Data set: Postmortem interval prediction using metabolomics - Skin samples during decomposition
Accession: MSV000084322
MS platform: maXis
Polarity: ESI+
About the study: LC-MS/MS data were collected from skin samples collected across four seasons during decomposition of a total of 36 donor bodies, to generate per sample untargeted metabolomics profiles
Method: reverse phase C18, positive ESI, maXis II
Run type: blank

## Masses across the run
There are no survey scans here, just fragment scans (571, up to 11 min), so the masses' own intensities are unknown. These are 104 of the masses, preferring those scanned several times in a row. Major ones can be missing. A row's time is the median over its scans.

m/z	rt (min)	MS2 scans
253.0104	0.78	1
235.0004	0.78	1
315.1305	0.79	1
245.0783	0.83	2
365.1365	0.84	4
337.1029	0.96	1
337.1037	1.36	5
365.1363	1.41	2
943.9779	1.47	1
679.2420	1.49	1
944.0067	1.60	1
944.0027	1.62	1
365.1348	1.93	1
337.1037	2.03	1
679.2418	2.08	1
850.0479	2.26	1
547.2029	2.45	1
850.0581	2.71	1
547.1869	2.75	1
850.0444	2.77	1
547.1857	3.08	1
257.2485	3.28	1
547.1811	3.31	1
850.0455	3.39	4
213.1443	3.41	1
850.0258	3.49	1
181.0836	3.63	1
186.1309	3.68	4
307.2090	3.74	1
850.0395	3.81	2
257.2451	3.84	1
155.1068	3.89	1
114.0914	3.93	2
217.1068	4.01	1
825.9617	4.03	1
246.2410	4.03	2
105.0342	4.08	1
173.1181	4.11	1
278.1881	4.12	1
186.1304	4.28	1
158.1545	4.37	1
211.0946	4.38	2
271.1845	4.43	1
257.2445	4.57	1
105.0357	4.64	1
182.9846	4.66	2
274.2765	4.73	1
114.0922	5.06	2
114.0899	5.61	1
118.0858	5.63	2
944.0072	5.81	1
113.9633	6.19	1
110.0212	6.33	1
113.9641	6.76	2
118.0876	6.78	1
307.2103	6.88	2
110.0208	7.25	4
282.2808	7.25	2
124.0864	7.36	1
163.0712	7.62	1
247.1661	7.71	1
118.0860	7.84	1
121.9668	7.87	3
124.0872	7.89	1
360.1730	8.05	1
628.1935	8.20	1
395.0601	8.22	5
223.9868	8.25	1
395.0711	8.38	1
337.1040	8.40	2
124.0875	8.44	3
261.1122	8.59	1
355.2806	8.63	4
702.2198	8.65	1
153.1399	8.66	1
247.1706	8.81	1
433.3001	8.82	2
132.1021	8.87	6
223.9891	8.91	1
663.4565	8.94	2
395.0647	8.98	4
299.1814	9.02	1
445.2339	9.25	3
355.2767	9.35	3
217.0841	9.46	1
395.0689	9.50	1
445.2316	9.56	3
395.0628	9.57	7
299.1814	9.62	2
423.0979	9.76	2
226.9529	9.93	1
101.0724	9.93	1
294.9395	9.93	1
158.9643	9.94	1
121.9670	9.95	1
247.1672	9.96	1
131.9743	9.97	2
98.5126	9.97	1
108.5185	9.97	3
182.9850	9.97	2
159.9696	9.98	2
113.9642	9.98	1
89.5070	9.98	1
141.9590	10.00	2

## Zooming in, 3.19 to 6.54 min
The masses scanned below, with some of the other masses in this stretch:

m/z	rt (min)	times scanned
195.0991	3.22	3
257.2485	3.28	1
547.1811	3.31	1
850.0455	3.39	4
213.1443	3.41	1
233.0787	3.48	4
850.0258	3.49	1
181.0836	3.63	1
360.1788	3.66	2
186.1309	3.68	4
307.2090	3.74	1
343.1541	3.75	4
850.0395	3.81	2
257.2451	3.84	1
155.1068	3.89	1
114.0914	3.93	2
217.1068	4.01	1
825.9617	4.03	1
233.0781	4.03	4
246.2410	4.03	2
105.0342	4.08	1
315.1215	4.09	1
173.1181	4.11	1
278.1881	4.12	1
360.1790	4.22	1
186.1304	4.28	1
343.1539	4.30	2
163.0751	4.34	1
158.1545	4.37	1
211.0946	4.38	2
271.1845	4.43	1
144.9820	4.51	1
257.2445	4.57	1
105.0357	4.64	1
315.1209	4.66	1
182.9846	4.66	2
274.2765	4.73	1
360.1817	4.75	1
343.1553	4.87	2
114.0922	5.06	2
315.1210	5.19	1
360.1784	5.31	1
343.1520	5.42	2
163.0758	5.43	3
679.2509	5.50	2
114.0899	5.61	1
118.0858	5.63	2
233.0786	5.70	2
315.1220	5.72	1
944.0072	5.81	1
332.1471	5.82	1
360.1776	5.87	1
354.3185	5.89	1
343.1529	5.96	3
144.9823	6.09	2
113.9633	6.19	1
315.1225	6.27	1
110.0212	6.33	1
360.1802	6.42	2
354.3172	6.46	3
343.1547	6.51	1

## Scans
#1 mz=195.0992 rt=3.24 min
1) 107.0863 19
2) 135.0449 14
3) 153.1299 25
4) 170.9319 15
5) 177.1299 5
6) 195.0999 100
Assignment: Tentative composition C11H15O3+. This scan alone may not settle the call.

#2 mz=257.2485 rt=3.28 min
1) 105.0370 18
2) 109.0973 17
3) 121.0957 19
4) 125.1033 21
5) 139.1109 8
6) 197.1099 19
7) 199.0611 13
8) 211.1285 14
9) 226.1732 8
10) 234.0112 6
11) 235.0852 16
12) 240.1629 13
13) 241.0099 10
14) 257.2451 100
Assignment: Tentative composition C16H33O2+. This scan alone may not settle the call.

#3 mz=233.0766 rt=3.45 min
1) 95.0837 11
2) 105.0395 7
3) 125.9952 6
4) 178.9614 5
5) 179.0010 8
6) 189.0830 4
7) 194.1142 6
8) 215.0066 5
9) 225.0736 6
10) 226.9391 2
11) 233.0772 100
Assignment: Tentative composition C11H14NaO4+. This ion alone may not settle the call.

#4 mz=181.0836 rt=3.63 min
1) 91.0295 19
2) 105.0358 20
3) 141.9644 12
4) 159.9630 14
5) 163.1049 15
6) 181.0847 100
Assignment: Tentative composition C10H13O3+. This scan alone may not settle the call.

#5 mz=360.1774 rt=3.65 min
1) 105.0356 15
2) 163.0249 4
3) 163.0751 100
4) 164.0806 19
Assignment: [M+NH4]+ of C20H22O5; probably Di(propylene glycol) dibenzoate, CC(COCC(C)OC(=O)c1ccccc1)OC(=O)c1ccccc1 or a near isomer. This scan alone may not settle the call.
Peak formulas, by exact mass:
163.0751 C10H11O2+
Structure candidates for C20H22O5 [M+NH4]+, most likely first:
Di(propylene glycol) dibenzoate, CC(COCC(C)OC(=O)c1ccccc1)OC(=O)c1ccccc1, p=46%
2-(2-benzoyloxypropoxy)propyl benzoate, CC(COC(=O)c1ccccc1)OCC(C)OC(=O)c1ccccc1, p=19%
2-(1-benzoyloxypropan-2-yloxy)propyl benzoate, CC(COC(=O)c1ccccc1)OC(C)COC(=O)c1ccccc1, p=9%
3-(3-benzoyloxypropoxy)propyl benzoate, O=C(OCCCOCCCOC(=O)c1ccccc1)c1ccccc1, p=8%
none of these, p=18%

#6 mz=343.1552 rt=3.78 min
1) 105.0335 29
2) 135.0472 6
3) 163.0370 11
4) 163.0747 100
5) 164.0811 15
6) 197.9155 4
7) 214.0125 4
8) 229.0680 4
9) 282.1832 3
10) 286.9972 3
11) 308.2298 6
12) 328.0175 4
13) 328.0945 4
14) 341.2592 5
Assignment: [M+H]+ of C20H22O5; best candidate, uncertain: Di(propylene glycol) dibenzoate, CC(COCC(C)OC(=O)c1ccccc1)OC(=O)c1ccccc1. This scan alone may not settle the call.
Peak formulas, by exact mass:
105.0335 C7H5O+
163.0747 C10H11O2+
Structure candidates for C20H22O5 [M+H]+, most likely first:
Di(propylene glycol) dibenzoate, CC(COCC(C)OC(=O)c1ccccc1)OC(=O)c1ccccc1, p=56%
2-(2-benzoyloxypropoxy)propyl benzoate, CC(COC(=O)c1ccccc1)OCC(C)OC(=O)c1ccccc1, p=5%
none of these, p=39%

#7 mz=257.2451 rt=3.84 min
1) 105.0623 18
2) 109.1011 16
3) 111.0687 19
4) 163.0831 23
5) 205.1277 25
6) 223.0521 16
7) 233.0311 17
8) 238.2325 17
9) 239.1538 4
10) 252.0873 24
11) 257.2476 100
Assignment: Tentative composition C16H33O2+. This scan alone may not settle the call.

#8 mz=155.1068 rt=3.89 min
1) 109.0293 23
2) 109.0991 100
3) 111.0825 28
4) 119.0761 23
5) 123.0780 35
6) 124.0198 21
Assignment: Tentative composition C9H15O2+. This scan alone may not settle the call.

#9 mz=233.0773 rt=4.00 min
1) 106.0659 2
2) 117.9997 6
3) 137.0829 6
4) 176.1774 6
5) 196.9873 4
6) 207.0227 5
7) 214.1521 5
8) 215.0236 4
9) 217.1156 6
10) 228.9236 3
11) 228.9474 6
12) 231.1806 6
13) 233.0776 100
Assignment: Tentative composition C11H14NaO4+. This ion alone may not settle the call.

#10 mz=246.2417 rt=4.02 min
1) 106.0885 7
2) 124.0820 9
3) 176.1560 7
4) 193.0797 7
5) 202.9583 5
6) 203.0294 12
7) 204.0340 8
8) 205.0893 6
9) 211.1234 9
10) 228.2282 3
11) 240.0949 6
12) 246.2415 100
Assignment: Tentative composition C14H32NO2+. This scan alone may not settle the call.

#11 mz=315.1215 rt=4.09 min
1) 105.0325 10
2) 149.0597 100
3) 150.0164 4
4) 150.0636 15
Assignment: [M+H]+ of C18H18O5, probably Diethylene glycol dibenzoate, O=C(OCCOCCOC(=O)c1ccccc1)c1ccccc1. This scan alone may not settle the call.
Peak formulas, by exact mass:
105.0325 C7H5O+ benzoyl
149.0597 C9H9O2+ (*CCOC(=O)c1ccccc1)
Structure candidates for C18H18O5 [M+H]+, most likely first:
Diethylene glycol dibenzoate, O=C(OCCOCCOC(=O)c1ccccc1)c1ccccc1, p=86%
none of these, p=14%

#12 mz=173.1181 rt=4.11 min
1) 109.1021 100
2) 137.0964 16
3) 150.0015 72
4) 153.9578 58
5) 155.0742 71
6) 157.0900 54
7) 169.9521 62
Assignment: Composition C9H17O3+; not identified further. This scan alone may not settle the call.

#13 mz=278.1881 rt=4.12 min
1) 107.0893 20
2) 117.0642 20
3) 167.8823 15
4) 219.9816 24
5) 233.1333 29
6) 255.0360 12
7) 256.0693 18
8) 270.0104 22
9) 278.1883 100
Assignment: Composition C20H24N+; not identified further. This scan alone may not settle the call.

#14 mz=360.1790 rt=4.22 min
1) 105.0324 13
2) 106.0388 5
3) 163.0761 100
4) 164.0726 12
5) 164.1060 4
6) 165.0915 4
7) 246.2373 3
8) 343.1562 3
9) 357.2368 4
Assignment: [M+NH4]+ of C20H22O5; best candidate, uncertain: Di(propylene glycol) dibenzoate, CC(COCC(C)OC(=O)c1ccccc1)OC(=O)c1ccccc1.
Peak formulas, by exact mass:
105.0324 C7H5O+
163.0761 C10H11O2+
Structure candidates for C20H22O5 [M+NH4]+, most likely first:
Di(propylene glycol) dibenzoate, CC(COCC(C)OC(=O)c1ccccc1)OC(=O)c1ccccc1, p=60%
2-(2-benzoyloxypropoxy)propyl benzoate, CC(COC(=O)c1ccccc1)OCC(C)OC(=O)c1ccccc1, p=14%
2-(1-benzoyloxypropan-2-yloxy)propyl benzoate, CC(COC(=O)c1ccccc1)OC(C)COC(=O)c1ccccc1, p=6%
3-(3-benzoyloxypropoxy)propyl benzoate, O=C(OCCCOCCCOC(=O)c1ccccc1)c1ccccc1, p=4%
none of these, p=16%

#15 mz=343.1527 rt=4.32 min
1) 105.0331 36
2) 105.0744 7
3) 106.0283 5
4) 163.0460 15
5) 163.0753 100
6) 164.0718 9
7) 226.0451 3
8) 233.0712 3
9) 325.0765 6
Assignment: [M+H]+ of C20H22O5; best candidate, uncertain: Di(propylene glycol) dibenzoate, CC(COCC(C)OC(=O)c1ccccc1)OC(=O)c1ccccc1. This scan alone may not settle the call.
Peak formulas, by exact mass:
105.0331 C7H5O+
163.0753 C10H11O2+
Structure candidates for C20H22O5 [M+H]+, most likely first:
Di(propylene glycol) dibenzoate, CC(COCC(C)OC(=O)c1ccccc1)OC(=O)c1ccccc1, p=59%
2-(2-benzoyloxypropoxy)propyl benzoate, CC(COC(=O)c1ccccc1)OCC(C)OC(=O)c1ccccc1, p=7%
3-(3-benzoyloxypropoxy)propyl benzoate, O=C(OCCCOCCCOC(=O)c1ccccc1)c1ccccc1, p=7%
none of these, p=27%

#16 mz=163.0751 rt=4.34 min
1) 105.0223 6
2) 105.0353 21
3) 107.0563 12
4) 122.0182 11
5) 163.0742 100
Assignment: Tentative composition C10H11O2+.

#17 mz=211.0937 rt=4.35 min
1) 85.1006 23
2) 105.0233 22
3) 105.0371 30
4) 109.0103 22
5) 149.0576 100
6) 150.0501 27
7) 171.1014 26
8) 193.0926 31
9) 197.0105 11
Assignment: Composition C11H15O4+; not identified further. This scan alone may not settle the call. Much of the strong signal is not assigned to this ion.

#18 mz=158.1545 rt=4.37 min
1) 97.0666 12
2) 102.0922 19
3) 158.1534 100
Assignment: C9H20NO+; most likely C9H19NO as [M+H]+. No structure assigned. This scan alone may not settle the call.
Peak formulas, by exact mass:
102.0922 C5H12NO+
158.1534 precursor

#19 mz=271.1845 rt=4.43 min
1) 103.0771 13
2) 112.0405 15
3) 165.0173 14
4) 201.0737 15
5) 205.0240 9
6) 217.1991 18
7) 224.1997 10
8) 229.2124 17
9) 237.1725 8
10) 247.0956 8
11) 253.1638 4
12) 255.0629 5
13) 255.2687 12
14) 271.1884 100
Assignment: Formula: undetermined. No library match.

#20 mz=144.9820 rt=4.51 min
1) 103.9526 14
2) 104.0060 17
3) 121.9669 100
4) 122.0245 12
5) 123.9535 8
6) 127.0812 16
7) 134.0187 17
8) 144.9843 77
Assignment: Likely inorganic or metal-containing ion.

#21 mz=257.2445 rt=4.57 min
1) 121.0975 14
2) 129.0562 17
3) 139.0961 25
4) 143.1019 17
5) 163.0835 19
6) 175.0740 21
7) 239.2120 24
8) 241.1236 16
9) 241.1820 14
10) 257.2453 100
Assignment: Tentative composition C16H33O2+. This scan alone may not settle the call. Much of the strong signal is not assigned to this ion.

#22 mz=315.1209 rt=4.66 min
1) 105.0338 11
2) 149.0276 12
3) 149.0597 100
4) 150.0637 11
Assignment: [M+H]+ of C18H18O5, probably Diethylene glycol dibenzoate, O=C(OCCOCCOC(=O)c1ccccc1)c1ccccc1. This scan alone may not settle the call.
Peak formulas, by exact mass:
105.0338 C7H5O+ benzoyl
149.0597 C9H9O2+ (*CCOC(=O)c1ccccc1)
Structure candidates for C18H18O5 [M+H]+, most likely first:
Diethylene glycol dibenzoate, O=C(OCCOCCOC(=O)c1ccccc1)c1ccccc1, p=87%
none of these, p=13%

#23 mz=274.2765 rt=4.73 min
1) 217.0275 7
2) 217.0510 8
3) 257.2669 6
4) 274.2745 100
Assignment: Composition C16H36NO2+; not identified further. This scan alone may not settle the call.

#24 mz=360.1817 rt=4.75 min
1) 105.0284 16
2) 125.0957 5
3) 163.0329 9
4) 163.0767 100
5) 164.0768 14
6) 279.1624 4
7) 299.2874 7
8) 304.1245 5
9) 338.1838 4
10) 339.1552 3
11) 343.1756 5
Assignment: [M+NH4]+ of C20H22O5; probably Di(propylene glycol) dibenzoate, CC(COCC(C)OC(=O)c1ccccc1)OC(=O)c1ccccc1 or a near isomer. This scan alone may not settle the call.
Peak formulas, by exact mass:
125.0957 C8H13O+
163.0767 C10H11O2+
Structure candidates for C20H22O5 [M+NH4]+, most likely first:
Di(propylene glycol) dibenzoate, CC(COCC(C)OC(=O)c1ccccc1)OC(=O)c1ccccc1, p=35%
2-(2-benzoyloxypropoxy)propyl benzoate, CC(COC(=O)c1ccccc1)OCC(C)OC(=O)c1ccccc1, p=11%
3-(2-benzoyloxypropoxy)propyl benzoate, CC(COCCCOC(=O)c1ccccc1)OC(=O)c1ccccc1, p=3%
none of these, p=51%

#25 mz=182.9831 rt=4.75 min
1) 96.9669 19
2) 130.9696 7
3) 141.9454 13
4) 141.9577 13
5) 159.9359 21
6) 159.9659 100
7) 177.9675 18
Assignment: Likely inorganic or metal-containing ion.

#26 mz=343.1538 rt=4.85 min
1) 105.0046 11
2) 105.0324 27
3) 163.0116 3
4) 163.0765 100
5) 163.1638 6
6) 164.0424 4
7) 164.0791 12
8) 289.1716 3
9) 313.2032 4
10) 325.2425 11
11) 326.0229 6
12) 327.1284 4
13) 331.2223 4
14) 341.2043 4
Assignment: [M+H]+ of C20H22O5; best candidate, uncertain: Di(propylene glycol) dibenzoate, CC(COCC(C)OC(=O)c1ccccc1)OC(=O)c1ccccc1. This scan alone may not settle the call.
Peak formulas, by exact mass:
105.0324 C7H5O+
163.0765 C10H11O2+
Structure candidates for C20H22O5 [M+H]+, most likely first:
Di(propylene glycol) dibenzoate, CC(COCC(C)OC(=O)c1ccccc1)OC(=O)c1ccccc1, p=52%
2-(2-benzoyloxypropoxy)propyl benzoate, CC(COC(=O)c1ccccc1)OCC(C)OC(=O)c1ccccc1, p=7%
3-(3-benzoyloxypropoxy)propyl benzoate, O=C(OCCCOCCCOC(=O)c1ccccc1)c1ccccc1, p=6%
none of these, p=35%

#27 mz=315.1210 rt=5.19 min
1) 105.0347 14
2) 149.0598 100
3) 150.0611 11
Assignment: [M+H]+ of C18H18O5, probably Diethylene glycol dibenzoate, O=C(OCCOCCOC(=O)c1ccccc1)c1ccccc1.
Peak formulas, by exact mass:
105.0347 C7H5O+ benzoyl
149.0598 C9H9O2+ (*CCOC(=O)c1ccccc1)
Structure candidates for C18H18O5 [M+H]+, most likely first:
Diethylene glycol dibenzoate, O=C(OCCOCCOC(=O)c1ccccc1)c1ccccc1, p=84%
none of these, p=16%

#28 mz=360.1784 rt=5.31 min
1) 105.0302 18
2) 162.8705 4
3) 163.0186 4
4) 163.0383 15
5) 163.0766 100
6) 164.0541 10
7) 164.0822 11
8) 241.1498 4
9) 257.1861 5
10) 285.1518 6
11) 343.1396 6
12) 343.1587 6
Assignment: [M+NH4]+ of C20H22O5; best candidate, uncertain: Di(propylene glycol) dibenzoate, CC(COCC(C)OC(=O)c1ccccc1)OC(=O)c1ccccc1.
Peak formulas, by exact mass:
163.0383 C9H7O3+
163.0766 C10H11O2+
164.0541 C5H10NO5+
285.1518 C18H21O3+
Structure candidates for C20H22O5 [M+NH4]+, most likely first:
Di(propylene glycol) dibenzoate, CC(COCC(C)OC(=O)c1ccccc1)OC(=O)c1ccccc1, p=60%
2-(2-benzoyloxypropoxy)propyl benzoate, CC(COC(=O)c1ccccc1)OCC(C)OC(=O)c1ccccc1, p=14%
2-(1-benzoyloxypropan-2-yloxy)propyl benzoate, CC(COC(=O)c1ccccc1)OC(C)COC(=O)c1ccccc1, p=6%
3-(3-benzoyloxypropoxy)propyl benzoate, O=C(OCCCOCCCOC(=O)c1ccccc1)c1ccccc1, p=4%
none of these, p=16%

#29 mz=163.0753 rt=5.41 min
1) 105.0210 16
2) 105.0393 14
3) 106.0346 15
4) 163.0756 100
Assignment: Composition C10H11O2+; not identified further. This scan alone may not settle the call.

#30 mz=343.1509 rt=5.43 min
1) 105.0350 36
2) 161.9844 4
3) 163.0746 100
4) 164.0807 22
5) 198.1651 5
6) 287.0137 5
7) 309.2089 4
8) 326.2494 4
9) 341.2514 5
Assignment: Tentatively Di(propylene glycol) dibenzoate, CC(COCC(C)OC(=O)c1ccccc1)OC(=O)c1ccccc1 or a related isomer (C20H22O5, [M+H]+). This scan alone may not settle the call.
Peak formulas, by exact mass:
105.0350 C7H5O+
163.0746 C10H11O2+
Structure candidates for C20H22O5 [M+H]+, most likely first:
Di(propylene glycol) dibenzoate, CC(COCC(C)OC(=O)c1ccccc1)OC(=O)c1ccccc1, p=38%
2-(2-benzoyloxypropoxy)propyl benzoate, CC(COC(=O)c1ccccc1)OCC(C)OC(=O)c1ccccc1, p=18%
3-(3-benzoyloxypropoxy)propyl benzoate, O=C(OCCCOCCCOC(=O)c1ccccc1)c1ccccc1, p=8%
none of these, p=36%

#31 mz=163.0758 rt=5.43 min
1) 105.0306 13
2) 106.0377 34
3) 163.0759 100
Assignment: Composition C10H11O2+; not identified further. This scan alone may not settle the call.

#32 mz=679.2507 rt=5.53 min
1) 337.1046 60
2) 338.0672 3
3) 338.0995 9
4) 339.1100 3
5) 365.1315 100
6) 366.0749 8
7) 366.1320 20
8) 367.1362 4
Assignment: C38H40NaO10+; most likely C19H20O5 as [2M+Na]+. No structure assigned. This ion alone may not settle the call.

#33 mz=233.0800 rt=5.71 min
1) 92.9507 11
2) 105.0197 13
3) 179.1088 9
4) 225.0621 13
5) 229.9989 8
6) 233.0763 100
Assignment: Tentative composition C11H14NaO4+. This ion alone may not settle the call.

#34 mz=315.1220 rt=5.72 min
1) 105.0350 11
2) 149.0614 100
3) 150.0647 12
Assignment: [M+H]+ of C18H18O5, probably Diethylene glycol dibenzoate, O=C(OCCOCCOC(=O)c1ccccc1)c1ccccc1. This scan alone may not settle the call.
Peak formulas, by exact mass:
105.0350 C7H5O+ benzoyl
149.0614 C9H9O2+ (*CCOC(=O)c1ccccc1)
Structure candidates for C18H18O5 [M+H]+, most likely first:
Diethylene glycol dibenzoate, O=C(OCCOCCOC(=O)c1ccccc1)c1ccccc1, p=81%
none of these, p=19%

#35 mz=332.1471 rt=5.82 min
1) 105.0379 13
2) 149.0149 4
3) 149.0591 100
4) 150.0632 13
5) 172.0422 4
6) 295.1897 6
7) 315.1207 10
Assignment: Tentative composition C18H22NO5+. This scan alone may not settle the call.
Peak formulas, by exact mass:
149.0591 C9H9O2+
315.1207 C18H19O5+

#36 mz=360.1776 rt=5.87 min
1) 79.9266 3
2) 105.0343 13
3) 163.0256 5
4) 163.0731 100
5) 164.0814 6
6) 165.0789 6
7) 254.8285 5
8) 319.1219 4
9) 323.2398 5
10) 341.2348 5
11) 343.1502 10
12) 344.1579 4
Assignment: Composition C20H26NO5+; not identified further. This scan alone may not settle the call. Much of the strong signal is not assigned to this ion.

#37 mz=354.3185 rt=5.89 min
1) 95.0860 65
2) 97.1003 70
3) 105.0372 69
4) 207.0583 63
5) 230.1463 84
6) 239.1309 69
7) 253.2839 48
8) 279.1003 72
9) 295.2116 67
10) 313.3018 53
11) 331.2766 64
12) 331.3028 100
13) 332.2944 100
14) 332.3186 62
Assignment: Fragments with one fitting formula: 97.1003 C7H13+, 95.0860 C7H11+. Formula: undetermined. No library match.

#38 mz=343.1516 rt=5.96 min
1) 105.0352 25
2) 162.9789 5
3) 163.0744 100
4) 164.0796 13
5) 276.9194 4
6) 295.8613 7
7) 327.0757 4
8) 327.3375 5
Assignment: [M+H]+ of C20H22O5; probably Di(propylene glycol) dibenzoate, CC(COCC(C)OC(=O)c1ccccc1)OC(=O)c1ccccc1 or a near isomer. This scan alone may not settle the call.
Peak formulas, by exact mass:
105.0352 C7H5O+
163.0744 C10H11O2+
Structure candidates for C20H22O5 [M+H]+, most likely first:
Di(propylene glycol) dibenzoate, CC(COCC(C)OC(=O)c1ccccc1)OC(=O)c1ccccc1, p=39%
2-(2-benzoyloxypropoxy)propyl benzoate, CC(COC(=O)c1ccccc1)OCC(C)OC(=O)c1ccccc1, p=9%
3-(3-benzoyloxypropoxy)propyl benzoate, O=C(OCCCOCCCOC(=O)c1ccccc1)c1ccccc1, p=8%
2-(1-benzoyloxypropan-2-yloxy)propyl benzoate, CC(COC(=O)c1ccccc1)OC(C)COC(=O)c1ccccc1, p=7%
none of these, p=37%

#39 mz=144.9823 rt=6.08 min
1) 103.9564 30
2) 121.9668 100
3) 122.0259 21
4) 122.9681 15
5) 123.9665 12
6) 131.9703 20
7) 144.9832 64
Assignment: Likely chromium adduct ion: CrC2H7NO3+.

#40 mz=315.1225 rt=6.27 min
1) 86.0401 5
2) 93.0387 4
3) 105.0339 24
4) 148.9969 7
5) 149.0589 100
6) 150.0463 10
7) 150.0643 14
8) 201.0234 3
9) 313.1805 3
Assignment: [M+H]+ of C18H18O5, probably Diethylene glycol dibenzoate, O=C(OCCOCCOC(=O)c1ccccc1)c1ccccc1. This scan alone may not settle the call.
Peak formulas, by exact mass:
105.0339 C7H5O+ benzoyl
149.0589 C9H9O2+ (*CCOC(=O)c1ccccc1)
Structure candidates for C18H18O5 [M+H]+, most likely first:
Diethylene glycol dibenzoate, O=C(OCCOCCOC(=O)c1ccccc1)c1ccccc1, p=87%
none of these, p=13%

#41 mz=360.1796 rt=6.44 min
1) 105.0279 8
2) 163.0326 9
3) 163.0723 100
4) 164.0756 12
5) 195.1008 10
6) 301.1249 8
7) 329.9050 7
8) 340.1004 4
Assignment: Tentative composition C20H26NO5+. Much of the strong signal is not assigned to this ion.

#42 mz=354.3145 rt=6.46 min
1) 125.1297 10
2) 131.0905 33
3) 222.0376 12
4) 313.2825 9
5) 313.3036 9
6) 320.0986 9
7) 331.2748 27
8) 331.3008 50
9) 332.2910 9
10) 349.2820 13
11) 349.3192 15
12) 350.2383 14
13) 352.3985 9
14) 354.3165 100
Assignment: Composition C23H41NNa+; not identified further. This ion alone may not settle the call. Much of the strong signal is not assigned to this ion.

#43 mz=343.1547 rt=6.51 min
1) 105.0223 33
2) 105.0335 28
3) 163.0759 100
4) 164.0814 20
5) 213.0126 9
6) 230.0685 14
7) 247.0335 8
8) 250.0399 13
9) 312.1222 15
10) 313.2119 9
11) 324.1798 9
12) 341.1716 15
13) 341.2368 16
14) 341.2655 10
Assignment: [M+H]+ of C20H22O5, probably Di(propylene glycol) dibenzoate, CC(COCC(C)OC(=O)c1ccccc1)OC(=O)c1ccccc1.

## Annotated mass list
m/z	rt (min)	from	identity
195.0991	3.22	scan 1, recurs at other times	tentatively C11H15O3+ (perhaps background, or a peak's tail)
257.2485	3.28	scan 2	tentatively C16H33O2+
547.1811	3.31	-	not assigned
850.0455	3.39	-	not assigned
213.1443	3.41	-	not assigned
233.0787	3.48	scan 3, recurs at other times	tentatively C11H14NaO4+ (perhaps background, or a peak's tail)
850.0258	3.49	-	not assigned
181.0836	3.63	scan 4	tentatively C10H13O3+
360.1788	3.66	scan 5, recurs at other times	likely Di(propylene glycol) dibenzoate or an isomer, C20H22O5 [M+NH4]+, usually a lab contaminant (perhaps background, or a peak's tail)
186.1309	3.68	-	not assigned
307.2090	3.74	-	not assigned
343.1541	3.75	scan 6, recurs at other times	tentatively Di(propylene glycol) dibenzoate, C20H22O5 [M+H]+, usually a lab contaminant (perhaps background, or a peak's tail)
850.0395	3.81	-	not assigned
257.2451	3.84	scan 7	tentatively C16H33O2+
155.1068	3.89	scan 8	tentatively C9H15O2+
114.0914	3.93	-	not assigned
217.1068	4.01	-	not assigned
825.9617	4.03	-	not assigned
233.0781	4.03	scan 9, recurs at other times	tentatively C11H14NaO4+ (perhaps background, or a peak's tail)
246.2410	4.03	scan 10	tentatively C14H32NO2+
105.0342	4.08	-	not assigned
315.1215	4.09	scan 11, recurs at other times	likely Diethylene glycol dibenzoate, C18H18O5 [M+H]+, usually a lab contaminant (perhaps background, or a peak's tail)
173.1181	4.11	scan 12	probably C9H17O3+
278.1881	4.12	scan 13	probably C20H24N+
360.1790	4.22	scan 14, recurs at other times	tentatively Di(propylene glycol) dibenzoate, C20H22O5 [M+NH4]+, usually a lab contaminant (perhaps background, or a peak's tail)
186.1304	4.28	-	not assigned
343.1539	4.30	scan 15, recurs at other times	tentatively Di(propylene glycol) dibenzoate, C20H22O5 [M+H]+, usually a lab contaminant (perhaps background, or a peak's tail)
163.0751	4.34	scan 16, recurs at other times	tentatively C10H11O2+ (perhaps background, or a peak's tail)
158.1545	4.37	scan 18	probably C9H19NO [M+H]+
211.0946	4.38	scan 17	probably C11H15O4+ (the spectrum may be mixed)
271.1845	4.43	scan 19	not assigned
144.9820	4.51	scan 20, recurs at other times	probably an inorganic or metal-containing ion (perhaps background, or a peak's tail)
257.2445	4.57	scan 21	tentatively C16H33O2+ (the spectrum may be mixed)
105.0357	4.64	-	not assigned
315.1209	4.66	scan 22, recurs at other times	likely Diethylene glycol dibenzoate, C18H18O5 [M+H]+, usually a lab contaminant (perhaps background, or a peak's tail)
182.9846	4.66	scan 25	probably an inorganic or metal-containing ion
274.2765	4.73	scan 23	probably C16H36NO2+
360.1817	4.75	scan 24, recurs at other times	likely Di(propylene glycol) dibenzoate or an isomer, C20H22O5 [M+NH4]+, usually a lab contaminant (perhaps background, or a peak's tail)
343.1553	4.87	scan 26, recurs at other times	tentatively Di(propylene glycol) dibenzoate, C20H22O5 [M+H]+, usually a lab contaminant (perhaps background, or a peak's tail)
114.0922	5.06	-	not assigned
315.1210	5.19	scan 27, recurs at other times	likely Diethylene glycol dibenzoate, C18H18O5 [M+H]+, usually a lab contaminant (perhaps background, or a peak's tail)
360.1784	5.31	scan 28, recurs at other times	tentatively Di(propylene glycol) dibenzoate, C20H22O5 [M+NH4]+, usually a lab contaminant (perhaps background, or a peak's tail)
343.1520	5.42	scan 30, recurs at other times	tentatively Di(propylene glycol) dibenzoate or an isomer, C20H22O5 [M+H]+, usually a lab contaminant (perhaps background, or a peak's tail)
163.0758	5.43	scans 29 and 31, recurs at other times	probably C10H11O2+ (perhaps background, or a peak's tail)
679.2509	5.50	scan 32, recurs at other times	probably C19H20O5 [2M+Na]+ (perhaps background, or a peak's tail)
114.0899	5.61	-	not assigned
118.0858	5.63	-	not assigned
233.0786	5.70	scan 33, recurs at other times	tentatively C11H14NaO4+ (perhaps background, or a peak's tail)
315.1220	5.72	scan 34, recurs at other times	likely Diethylene glycol dibenzoate, C18H18O5 [M+H]+, usually a lab contaminant (perhaps background, or a peak's tail)
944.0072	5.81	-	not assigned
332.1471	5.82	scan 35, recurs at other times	tentatively C18H22NO5+ (perhaps background, or a peak's tail)
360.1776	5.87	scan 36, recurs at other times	probably C20H26NO5+ (the spectrum may be mixed) (perhaps background, or a peak's tail)
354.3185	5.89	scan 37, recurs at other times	not assigned (perhaps background, or a peak's tail)
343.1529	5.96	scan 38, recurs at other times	likely Di(propylene glycol) dibenzoate or an isomer, C20H22O5 [M+H]+, usually a lab contaminant (perhaps background, or a peak's tail)
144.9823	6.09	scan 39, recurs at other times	probably a chromium adduct ion (perhaps background, or a peak's tail)
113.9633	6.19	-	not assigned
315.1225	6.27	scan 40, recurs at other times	likely Diethylene glycol dibenzoate, C18H18O5 [M+H]+, usually a lab contaminant (perhaps background, or a peak's tail)
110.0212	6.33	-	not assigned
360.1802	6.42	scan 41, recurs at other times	tentatively C20H26NO5+ (the spectrum may be mixed) (perhaps background, or a peak's tail)
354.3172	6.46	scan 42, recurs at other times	probably C23H41NNa+ (the spectrum may be mixed) (perhaps background, or a peak's tail)
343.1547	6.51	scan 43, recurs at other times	likely Di(propylene glycol) dibenzoate, C20H22O5 [M+H]+, usually a lab contaminant (perhaps background, or a peak's tail)